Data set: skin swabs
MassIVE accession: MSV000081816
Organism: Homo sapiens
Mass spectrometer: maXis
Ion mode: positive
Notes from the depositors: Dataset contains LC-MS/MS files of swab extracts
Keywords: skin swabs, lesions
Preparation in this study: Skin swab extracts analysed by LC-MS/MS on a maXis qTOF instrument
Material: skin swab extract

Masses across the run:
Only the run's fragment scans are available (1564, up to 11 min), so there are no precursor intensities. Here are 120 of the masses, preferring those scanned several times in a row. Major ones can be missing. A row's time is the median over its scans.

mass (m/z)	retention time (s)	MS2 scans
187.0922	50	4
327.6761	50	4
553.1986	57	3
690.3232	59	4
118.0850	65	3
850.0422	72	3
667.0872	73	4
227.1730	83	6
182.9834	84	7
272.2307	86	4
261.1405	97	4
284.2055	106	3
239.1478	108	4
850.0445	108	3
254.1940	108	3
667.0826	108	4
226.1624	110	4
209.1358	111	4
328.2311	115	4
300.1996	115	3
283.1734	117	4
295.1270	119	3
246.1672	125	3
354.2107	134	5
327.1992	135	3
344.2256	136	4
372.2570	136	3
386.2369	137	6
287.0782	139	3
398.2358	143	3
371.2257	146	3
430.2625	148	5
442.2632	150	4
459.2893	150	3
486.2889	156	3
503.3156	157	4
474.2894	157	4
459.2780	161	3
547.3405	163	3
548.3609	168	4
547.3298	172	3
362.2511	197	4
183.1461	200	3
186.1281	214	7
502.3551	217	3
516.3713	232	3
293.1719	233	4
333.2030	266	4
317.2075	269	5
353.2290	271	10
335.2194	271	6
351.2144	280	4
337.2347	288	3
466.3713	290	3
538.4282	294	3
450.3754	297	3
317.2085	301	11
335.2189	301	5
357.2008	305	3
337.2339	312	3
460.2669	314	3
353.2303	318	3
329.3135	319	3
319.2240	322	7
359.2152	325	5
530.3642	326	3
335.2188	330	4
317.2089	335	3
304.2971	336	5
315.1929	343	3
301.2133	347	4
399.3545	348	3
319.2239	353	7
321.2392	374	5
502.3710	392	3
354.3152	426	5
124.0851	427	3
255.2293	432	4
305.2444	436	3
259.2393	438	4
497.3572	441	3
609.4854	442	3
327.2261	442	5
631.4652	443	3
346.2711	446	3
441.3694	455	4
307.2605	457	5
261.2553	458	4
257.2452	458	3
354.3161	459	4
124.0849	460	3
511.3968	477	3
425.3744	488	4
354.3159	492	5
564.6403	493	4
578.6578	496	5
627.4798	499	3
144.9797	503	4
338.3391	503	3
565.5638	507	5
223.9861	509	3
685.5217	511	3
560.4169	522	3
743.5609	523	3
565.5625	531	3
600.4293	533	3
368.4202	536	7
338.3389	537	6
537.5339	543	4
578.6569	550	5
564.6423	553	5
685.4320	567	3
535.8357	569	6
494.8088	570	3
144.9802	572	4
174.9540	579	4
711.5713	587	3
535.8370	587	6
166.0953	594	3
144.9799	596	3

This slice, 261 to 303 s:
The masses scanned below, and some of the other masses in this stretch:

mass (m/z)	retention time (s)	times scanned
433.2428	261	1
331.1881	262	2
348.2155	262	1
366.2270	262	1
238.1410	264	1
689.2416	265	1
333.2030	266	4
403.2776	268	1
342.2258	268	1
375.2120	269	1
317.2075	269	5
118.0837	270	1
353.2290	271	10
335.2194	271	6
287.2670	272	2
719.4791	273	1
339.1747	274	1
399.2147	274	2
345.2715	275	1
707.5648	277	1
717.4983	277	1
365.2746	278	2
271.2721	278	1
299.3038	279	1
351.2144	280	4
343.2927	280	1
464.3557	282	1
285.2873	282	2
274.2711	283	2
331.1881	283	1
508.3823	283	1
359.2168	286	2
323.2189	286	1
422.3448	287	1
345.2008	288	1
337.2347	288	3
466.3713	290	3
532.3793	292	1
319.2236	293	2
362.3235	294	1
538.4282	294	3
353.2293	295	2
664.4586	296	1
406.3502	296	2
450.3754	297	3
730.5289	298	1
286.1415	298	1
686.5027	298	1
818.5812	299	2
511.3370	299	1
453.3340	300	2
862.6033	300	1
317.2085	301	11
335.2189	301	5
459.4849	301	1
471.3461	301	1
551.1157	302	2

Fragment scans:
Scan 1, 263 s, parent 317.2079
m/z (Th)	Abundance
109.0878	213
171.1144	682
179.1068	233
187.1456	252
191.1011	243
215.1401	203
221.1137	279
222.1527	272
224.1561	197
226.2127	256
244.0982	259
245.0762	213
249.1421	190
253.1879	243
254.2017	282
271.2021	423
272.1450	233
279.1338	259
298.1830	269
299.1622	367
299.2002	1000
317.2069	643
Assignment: Ion formula probably C20H29O3+. A better scan would help confirm this. Some main peaks are unassigned, so the spectrum may be mixed.

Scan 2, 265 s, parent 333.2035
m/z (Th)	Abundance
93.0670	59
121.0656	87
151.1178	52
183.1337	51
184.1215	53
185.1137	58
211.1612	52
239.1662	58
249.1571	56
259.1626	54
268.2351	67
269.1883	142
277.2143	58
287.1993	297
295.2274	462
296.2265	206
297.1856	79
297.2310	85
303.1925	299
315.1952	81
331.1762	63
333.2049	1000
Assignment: Ion formula probably C20H29O4+.

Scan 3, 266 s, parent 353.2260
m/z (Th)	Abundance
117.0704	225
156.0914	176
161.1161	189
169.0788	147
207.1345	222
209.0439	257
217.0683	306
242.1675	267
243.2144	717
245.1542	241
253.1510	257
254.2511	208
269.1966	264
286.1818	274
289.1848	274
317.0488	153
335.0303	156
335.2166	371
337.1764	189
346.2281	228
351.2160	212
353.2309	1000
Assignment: Precursor loses H2O to 335.2166. Candidate ion formulas, none certain: C19H33N2O2S+, score 0.16. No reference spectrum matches.

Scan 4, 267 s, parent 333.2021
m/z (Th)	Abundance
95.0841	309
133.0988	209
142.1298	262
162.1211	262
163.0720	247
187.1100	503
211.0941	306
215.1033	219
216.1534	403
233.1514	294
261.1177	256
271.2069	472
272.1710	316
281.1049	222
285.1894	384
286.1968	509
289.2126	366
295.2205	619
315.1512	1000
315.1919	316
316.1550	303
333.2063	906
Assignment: Composition C20H29O4+; not identified further. A better scan would help confirm this. Some main peaks are unassigned, so the spectrum may be mixed.

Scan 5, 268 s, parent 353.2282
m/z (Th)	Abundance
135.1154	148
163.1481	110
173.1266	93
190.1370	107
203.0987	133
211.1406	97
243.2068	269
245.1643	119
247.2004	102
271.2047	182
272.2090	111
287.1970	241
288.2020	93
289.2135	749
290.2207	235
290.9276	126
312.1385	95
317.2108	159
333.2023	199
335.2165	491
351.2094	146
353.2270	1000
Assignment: Precursor loses H2O to 335.2165, CH2O2 + H2O to 289.2135. Candidate ion formulas, none certain: C15H33N2O7+, score 0.26. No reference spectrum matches.

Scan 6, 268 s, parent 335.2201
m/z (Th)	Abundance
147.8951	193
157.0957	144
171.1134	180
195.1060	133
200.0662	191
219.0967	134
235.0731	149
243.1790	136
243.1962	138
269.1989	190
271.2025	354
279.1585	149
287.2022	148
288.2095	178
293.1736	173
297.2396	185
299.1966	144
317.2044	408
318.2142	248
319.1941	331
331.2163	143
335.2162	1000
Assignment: Precursor loses 2 H2O to 299.1966, C3H6 to 293.1736, C4H8 to 279.1585, CH2O2 + H2O to 271.2025. Formula: undetermined. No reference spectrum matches.

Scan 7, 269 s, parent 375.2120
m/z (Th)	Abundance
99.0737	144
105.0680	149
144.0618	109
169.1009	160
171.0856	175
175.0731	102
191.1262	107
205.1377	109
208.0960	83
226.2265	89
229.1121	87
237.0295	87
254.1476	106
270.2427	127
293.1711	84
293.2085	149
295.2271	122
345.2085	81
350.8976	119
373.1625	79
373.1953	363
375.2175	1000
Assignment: Composition C20H32NaO5+; not identified further. This ion alone may not settle the call.

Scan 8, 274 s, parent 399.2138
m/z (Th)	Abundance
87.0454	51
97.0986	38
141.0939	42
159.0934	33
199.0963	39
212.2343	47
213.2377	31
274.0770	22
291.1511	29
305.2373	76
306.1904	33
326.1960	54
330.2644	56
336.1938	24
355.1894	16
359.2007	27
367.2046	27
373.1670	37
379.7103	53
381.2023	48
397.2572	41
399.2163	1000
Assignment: Precursor loses H2O to 381.2023. Fragments with one fitting formula: 87.0454 C4H7O2+. Formula: undetermined. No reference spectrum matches.

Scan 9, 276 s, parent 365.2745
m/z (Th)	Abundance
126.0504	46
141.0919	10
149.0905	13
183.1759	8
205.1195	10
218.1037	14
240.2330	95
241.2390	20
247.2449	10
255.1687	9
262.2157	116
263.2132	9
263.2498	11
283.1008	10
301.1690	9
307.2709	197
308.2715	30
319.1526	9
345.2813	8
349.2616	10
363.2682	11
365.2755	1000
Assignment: Lauramidopropyl betaine, CCCCCCCCCCCC(=O)NCCC[N+](C)(C)CC(=O)[O-] or a close isomer (C19H38N2O3, [M+Na]+). Class: Carboxylic acids and derivatives.
Peak formulas, by exact mass:
263.2498: C17H31N2+
263.2132: C16H27N2O+
240.2330: C15H30NO+ (C4H8NNaO2 lost)
205.1195: C11H18NaO2+ (C8H20N2O lost)
183.1759: C12H23O+ (C7H15N2NaO2 lost)
149.0905: C5H13N2O3+
141.0919: C8H13O2+

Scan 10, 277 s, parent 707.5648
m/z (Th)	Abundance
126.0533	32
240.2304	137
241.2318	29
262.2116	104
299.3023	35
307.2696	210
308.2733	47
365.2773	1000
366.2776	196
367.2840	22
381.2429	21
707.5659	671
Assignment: Elutes with scan 9, and the two masses fit one molecule, C19H38N2O3, as [M+Na]+ there and [2M+Na]+ here. That would make the ion C38H76N4NaO6+.
Peak formulas, by exact mass:
707.5659: C38H76N4NaO6+ precursor
240.2304: C15H30NO+

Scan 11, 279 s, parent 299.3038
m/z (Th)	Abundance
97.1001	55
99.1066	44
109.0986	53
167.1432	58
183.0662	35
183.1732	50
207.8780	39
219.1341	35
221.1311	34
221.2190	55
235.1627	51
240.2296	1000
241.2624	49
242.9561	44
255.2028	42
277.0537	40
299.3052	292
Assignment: Precursor loses C3H9N to 240.2296. Fragments with one fitting formula: 97.1001 C7H13+. Candidate ion formulas, none certain: C18H39N2O+, score 0.25. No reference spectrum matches.

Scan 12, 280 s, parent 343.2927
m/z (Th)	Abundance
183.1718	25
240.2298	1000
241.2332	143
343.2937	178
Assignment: Appears at about the same time as scan 9, and together they fit one molecule, C19H38N2O3, as [M+Na]+ there and [M+H]+ here. The ion is then C19H39N2O3+.
Peak formulas, by exact mass:
343.2937: C19H39N2O3+ precursor
240.2298: C15H30NO+ (C4H9NO2 lost)

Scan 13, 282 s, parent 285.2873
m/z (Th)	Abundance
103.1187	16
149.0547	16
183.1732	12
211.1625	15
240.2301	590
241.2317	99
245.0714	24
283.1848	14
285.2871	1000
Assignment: Likely formula C17H36N2O ([M+H]+, ion C17H37N2O+). A better scan would help confirm this.
Peak formulas, by exact mass:
285.2871: C17H37N2O+ precursor
240.2301: C15H30NO+ (C2H7N lost)
Structure candidates for C17H36N2O [M+H]+, most likely first:
N-[3-(Dimethylamino)propyl]dodecanamide, CCCCCCCCCCCC(=O)NCCCN(C)C (0.11)
N-[2-(dimethylamino)ethyl]tridecanamide, CCCCCCCCCCCCC(=O)NCCN(C)C (0.03)
other (0.86)

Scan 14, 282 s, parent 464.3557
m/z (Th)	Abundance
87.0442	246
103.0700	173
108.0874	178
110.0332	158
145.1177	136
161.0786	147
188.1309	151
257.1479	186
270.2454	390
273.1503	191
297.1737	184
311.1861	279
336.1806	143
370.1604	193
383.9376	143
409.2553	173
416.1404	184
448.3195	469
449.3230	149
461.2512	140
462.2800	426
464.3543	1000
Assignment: Fragments with one fitting formula: 110.0332 C4H4N3O+, 87.0442 C4H7O2+. Formula: undetermined. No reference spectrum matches.

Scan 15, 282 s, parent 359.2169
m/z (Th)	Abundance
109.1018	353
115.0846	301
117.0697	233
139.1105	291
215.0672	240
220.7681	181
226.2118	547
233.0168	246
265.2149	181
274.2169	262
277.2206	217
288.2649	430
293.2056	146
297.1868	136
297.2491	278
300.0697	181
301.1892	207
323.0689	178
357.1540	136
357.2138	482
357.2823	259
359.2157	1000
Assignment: Ion formula probably C20H32NaO4+. A better scan would help confirm this.

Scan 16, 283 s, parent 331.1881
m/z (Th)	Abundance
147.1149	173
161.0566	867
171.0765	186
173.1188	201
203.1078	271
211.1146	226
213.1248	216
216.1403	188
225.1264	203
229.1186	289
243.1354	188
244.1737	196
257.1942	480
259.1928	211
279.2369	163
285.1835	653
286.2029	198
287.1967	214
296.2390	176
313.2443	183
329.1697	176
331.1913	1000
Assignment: Composition C20H27O4+; not identified further. A better scan would help confirm this. Some main peaks are unassigned, so the spectrum may be mixed.

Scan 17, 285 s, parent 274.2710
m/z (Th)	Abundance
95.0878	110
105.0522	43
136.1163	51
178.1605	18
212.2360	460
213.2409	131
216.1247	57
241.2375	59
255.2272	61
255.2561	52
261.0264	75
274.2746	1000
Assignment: Ion formula probably C16H36NO2+. A better scan would help confirm this.
Peak formulas, by exact mass:
274.2746: C16H36NO2+ precursor
212.2360: C14H30N+ (C2H6O2 lost)

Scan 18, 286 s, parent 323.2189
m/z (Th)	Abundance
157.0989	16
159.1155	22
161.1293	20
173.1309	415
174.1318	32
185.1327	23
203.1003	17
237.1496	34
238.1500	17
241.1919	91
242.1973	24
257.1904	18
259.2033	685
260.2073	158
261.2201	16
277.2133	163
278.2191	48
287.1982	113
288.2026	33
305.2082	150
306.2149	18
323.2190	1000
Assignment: Ion formula probably C19H31O4+.
Peak formulas, by exact mass:
323.2190: C19H31O4+ precursor
305.2082: C19H29O3+ (H2O lost)
287.1982: C19H27O2+ (2 H2O lost)
277.2133: C18H29O2+ (CH2O2 lost)
259.2033: C18H27O+ (CH2O2 + H2O lost)
241.1919: C18H25+
237.1496: C14H21O3+ (C5H10O lost)
173.1309: C13H17+ (C6H14O4 lost)

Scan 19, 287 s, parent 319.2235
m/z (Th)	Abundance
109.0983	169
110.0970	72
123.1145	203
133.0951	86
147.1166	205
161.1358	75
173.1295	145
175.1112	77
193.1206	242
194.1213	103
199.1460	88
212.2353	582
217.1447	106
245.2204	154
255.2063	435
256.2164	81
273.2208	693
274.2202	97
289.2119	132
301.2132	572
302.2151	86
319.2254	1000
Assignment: Composition C20H31O3+; not identified further. A better scan would help confirm this.

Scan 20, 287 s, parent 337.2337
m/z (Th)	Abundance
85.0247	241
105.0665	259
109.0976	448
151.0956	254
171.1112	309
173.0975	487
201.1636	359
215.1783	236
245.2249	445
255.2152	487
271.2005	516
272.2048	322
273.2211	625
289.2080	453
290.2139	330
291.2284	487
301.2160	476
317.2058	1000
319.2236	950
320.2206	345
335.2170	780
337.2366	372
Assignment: Composition C20H33O4+; not identified further. A better scan would help confirm this. Some main peaks are unassigned, so the spectrum may be mixed.

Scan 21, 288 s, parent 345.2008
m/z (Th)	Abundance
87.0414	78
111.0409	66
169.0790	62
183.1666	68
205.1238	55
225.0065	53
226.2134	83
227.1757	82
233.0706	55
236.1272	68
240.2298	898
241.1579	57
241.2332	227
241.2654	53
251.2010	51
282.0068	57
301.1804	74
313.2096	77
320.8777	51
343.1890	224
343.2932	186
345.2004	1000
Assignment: Ion formula probably C19H30NaO4+. This ion alone may not settle the call.

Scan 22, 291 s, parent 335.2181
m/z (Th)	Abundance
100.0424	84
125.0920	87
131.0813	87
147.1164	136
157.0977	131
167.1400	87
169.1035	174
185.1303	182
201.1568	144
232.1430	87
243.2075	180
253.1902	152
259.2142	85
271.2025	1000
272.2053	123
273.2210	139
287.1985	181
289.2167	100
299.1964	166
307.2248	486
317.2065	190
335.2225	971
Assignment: Likely formula C20H30O4 ([M+H]+, ion C20H31O4+). A better scan would help confirm this.
Peak formulas, by exact mass:
335.2225: C20H31O4+ precursor
307.2248: C19H31O3+ (CO lost)
289.2167: C19H29O2+ (CH2O2 lost)
287.1985: C19H27O2+ (CH4O2 lost)
273.2210: C19H29O+ (CH2O3 lost)
271.2025: C19H27O+ (CH2O2 + H2O lost)
185.1303: C14H17+ (C6H14O4 lost)
147.1164: C11H15+ (C9H16O4 lost)

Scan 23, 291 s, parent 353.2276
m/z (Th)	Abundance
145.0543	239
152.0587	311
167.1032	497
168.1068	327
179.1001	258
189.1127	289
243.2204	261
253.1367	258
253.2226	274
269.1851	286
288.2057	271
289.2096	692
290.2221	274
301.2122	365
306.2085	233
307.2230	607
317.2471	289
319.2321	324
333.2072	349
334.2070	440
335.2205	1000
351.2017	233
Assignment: Ion formula probably C20H33O5+. A better scan would help confirm this. Some main peaks are unassigned, so the spectrum may be mixed.

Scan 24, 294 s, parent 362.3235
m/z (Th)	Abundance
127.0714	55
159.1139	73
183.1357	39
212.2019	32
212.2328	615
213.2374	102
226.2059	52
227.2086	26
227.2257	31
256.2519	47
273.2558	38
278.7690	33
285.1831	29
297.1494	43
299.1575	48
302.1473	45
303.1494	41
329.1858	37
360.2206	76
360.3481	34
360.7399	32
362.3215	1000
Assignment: Ion formula probably C20H44NO4+. A better scan would help confirm this.

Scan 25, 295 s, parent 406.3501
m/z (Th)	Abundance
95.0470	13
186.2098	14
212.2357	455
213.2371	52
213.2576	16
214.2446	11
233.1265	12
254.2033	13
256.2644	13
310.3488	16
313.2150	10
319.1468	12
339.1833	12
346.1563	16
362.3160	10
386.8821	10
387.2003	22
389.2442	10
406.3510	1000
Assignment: Ion formula probably C22H48NO5+. A better scan would help confirm this.
Peak formulas, by exact mass:
406.3510: C22H48NO5+ precursor
212.2357: C14H30N+ (C8H18O5 lost)
Structure candidates for C22H47NO5 [M+H]+, most likely first:
CCCCCCCCCCCCN(CCO)CCOCCOCCOCCO (0.31)
other (0.69)

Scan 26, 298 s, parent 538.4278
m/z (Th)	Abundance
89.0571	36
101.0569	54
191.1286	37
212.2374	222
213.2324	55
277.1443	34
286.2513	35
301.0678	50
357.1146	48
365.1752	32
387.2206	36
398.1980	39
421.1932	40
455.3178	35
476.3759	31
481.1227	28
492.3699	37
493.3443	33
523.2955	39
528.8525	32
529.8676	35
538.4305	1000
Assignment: Ion formula probably C28H60NO8+. A better scan would help confirm this.

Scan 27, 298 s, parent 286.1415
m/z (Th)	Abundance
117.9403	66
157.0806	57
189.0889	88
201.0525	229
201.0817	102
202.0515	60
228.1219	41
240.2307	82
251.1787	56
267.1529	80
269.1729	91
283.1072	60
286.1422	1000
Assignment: [M+H]+ of C17H19NO3; a weak lead is Piperine, O=C(C=CC=Cc1ccc2c(c1)OCO2)N1CCCCC1 or something close to it.

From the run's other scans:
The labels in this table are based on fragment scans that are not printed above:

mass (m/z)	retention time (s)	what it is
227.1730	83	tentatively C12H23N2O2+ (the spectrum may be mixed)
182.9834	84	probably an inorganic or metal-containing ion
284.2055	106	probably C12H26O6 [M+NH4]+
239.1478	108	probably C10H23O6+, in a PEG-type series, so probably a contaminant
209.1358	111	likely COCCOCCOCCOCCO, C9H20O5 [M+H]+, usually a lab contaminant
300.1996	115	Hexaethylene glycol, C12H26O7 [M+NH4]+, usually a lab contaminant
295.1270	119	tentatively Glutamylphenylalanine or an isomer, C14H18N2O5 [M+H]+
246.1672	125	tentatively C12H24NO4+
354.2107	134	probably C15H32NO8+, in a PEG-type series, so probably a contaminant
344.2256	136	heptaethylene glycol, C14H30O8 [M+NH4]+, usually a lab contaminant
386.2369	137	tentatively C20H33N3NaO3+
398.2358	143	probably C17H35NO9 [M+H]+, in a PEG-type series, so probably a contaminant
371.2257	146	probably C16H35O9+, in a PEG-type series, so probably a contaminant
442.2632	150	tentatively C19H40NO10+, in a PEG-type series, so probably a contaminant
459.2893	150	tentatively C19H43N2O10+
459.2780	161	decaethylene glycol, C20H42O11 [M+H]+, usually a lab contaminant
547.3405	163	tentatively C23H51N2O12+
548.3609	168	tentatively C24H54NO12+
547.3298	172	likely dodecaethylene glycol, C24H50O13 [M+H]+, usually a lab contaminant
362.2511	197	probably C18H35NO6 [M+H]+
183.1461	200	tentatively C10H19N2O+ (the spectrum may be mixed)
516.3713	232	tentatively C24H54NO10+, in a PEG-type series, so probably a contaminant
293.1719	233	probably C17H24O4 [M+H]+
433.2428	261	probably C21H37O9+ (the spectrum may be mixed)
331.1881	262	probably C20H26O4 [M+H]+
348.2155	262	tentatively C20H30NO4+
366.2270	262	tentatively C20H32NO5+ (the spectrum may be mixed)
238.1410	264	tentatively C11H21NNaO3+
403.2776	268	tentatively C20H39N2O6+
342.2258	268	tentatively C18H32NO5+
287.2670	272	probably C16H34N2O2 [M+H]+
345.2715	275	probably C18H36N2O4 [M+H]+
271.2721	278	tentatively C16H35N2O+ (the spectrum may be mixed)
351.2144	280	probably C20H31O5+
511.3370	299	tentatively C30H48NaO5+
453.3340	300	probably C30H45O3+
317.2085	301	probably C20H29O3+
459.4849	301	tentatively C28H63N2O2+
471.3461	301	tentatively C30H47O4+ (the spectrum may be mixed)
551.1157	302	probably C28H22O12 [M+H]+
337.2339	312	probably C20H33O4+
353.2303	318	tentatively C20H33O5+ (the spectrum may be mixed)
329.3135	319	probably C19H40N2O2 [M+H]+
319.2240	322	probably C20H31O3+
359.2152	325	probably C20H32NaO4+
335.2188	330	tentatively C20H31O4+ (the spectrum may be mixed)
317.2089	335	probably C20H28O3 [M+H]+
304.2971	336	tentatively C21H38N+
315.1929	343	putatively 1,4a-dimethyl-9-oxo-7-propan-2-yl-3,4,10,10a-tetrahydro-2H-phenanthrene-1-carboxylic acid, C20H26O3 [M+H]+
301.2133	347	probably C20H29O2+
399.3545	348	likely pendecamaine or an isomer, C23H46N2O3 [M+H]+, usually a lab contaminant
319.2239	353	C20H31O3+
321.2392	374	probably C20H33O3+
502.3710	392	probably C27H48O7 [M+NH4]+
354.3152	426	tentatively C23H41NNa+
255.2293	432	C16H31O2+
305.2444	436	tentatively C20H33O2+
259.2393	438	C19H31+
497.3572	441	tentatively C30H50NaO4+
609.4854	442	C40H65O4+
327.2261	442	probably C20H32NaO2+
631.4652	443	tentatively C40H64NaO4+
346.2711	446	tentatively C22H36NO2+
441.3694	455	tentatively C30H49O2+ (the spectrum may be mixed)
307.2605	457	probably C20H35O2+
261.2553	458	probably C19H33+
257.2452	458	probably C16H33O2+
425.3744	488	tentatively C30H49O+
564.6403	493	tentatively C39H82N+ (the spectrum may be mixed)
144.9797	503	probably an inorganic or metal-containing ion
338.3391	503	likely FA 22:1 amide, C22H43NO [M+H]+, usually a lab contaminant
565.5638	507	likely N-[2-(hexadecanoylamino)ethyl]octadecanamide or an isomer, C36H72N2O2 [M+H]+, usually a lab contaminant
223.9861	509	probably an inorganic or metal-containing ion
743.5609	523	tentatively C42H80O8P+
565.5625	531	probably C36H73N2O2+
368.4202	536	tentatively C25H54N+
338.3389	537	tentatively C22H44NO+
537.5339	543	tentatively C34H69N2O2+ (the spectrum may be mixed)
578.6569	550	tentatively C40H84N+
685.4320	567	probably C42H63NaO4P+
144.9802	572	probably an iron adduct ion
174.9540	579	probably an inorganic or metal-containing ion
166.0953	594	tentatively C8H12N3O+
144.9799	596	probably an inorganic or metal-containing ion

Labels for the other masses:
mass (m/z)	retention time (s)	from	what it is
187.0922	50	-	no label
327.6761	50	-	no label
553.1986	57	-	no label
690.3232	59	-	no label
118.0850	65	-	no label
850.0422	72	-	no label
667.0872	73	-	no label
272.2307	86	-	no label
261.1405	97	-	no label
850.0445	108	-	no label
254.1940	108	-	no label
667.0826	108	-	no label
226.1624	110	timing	probably [M+NH4]+ of the molecule that gives 209.1358 (likely COCCOCCOCCOCCO), usually a lab contaminant
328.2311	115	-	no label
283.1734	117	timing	probably [M+H]+ of the molecule that gives 300.1996 (Hexaethylene glycol), usually a lab contaminant
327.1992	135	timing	probably [M+H]+ of the molecule that gives 344.2256 (heptaethylene glycol), usually a lab contaminant
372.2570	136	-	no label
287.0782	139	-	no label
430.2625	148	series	likely an ethoxylated polymer, in a series 44.026 Da apart in neutral mass
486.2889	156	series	likely an ethoxylated polymer, in a series 44.026 Da apart in neutral mass
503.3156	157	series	likely an ethoxylated polymer, in a series 44.026 Da apart in neutral mass
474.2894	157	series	likely an ethoxylated polymer, in a series 44.026 Da apart in neutral mass
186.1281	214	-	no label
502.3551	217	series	likely an ethoxylated polymer, in a series 44.026 Da apart in neutral mass
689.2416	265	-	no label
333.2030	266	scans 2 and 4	tentatively C20H29O4+
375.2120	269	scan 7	probably C20H32NaO5+
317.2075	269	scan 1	tentatively C20H29O3+ (the spectrum may be mixed)
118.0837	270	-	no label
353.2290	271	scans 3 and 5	no label
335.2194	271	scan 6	no label
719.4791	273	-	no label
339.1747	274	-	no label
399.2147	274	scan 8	no label
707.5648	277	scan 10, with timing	probably [2M+Na]+ of the molecule that gives 365.2746 (Lauramidopropyl betaine or an isomer), usually a lab contaminant
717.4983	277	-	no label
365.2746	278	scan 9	Lauramidopropyl betaine or an isomer, C19H38N2O3 [M+Na]+, usually a lab contaminant
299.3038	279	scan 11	no label
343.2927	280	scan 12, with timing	probably [M+H]+ of the molecule that gives 365.2746 (Lauramidopropyl betaine or an isomer), usually a lab contaminant
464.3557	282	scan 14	no label
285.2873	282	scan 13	probably C17H36N2O [M+H]+
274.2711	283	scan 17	tentatively C16H36NO2+
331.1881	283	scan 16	probably C20H27O4+ (the spectrum may be mixed)
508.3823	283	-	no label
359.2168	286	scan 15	tentatively C20H32NaO4+
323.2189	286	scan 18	tentatively C19H31O4+
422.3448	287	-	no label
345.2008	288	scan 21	tentatively C19H30NaO4+
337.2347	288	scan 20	probably C20H33O4+ (the spectrum may be mixed)
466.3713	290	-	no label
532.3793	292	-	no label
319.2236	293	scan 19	probably C20H31O3+
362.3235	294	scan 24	tentatively C20H44NO4+
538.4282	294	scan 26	tentatively C28H60NO8+
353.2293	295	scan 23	tentatively C20H33O5+ (the spectrum may be mixed)
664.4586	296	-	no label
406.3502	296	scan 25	tentatively C22H48NO5+
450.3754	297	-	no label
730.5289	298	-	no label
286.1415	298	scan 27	tentatively Piperine or an isomer, C17H19NO3 [M+H]+
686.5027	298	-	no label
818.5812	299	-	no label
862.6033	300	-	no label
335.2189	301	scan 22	probably C20H30O4 [M+H]+
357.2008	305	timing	probably [M+Na]+ of the molecule that gives 335.2189 (C20H30O4)
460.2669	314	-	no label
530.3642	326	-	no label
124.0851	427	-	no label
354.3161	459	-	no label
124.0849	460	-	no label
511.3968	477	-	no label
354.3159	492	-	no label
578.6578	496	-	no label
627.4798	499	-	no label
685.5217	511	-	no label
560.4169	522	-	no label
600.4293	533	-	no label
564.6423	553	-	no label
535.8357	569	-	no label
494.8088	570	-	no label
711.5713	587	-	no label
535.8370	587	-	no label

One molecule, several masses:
- At 111 s, 2 masses probably come from one molecule, likely COCCOCCOCCOCCO (C9H20O5), usually a lab contaminant: 209.1358 [M+H]+ and 226.1624 [M+NH4]+.
- At 115 s, 2 masses probably come from one molecule, Hexaethylene glycol (C12H26O7), usually a lab contaminant: 300.1996 [M+NH4]+ and 283.1734 [M+H]+.
- At 136 s, 2 masses probably come from one molecule, heptaethylene glycol (C14H30O8), usually a lab contaminant: 344.2256 [M+NH4]+ and 327.1992 [M+H]+.
- At 278 s, 3 masses probably come from one molecule, Lauramidopropyl betaine or an isomer (C19H38N2O3), usually a lab contaminant: 365.2746 [M+Na]+, 343.2927 [M+H]+ and 707.5648 [2M+Na]+.
- At 301 s, 2 masses probably come from one molecule, C20H30O4: 335.2189 [M+H]+ and 357.2008 [M+Na]+.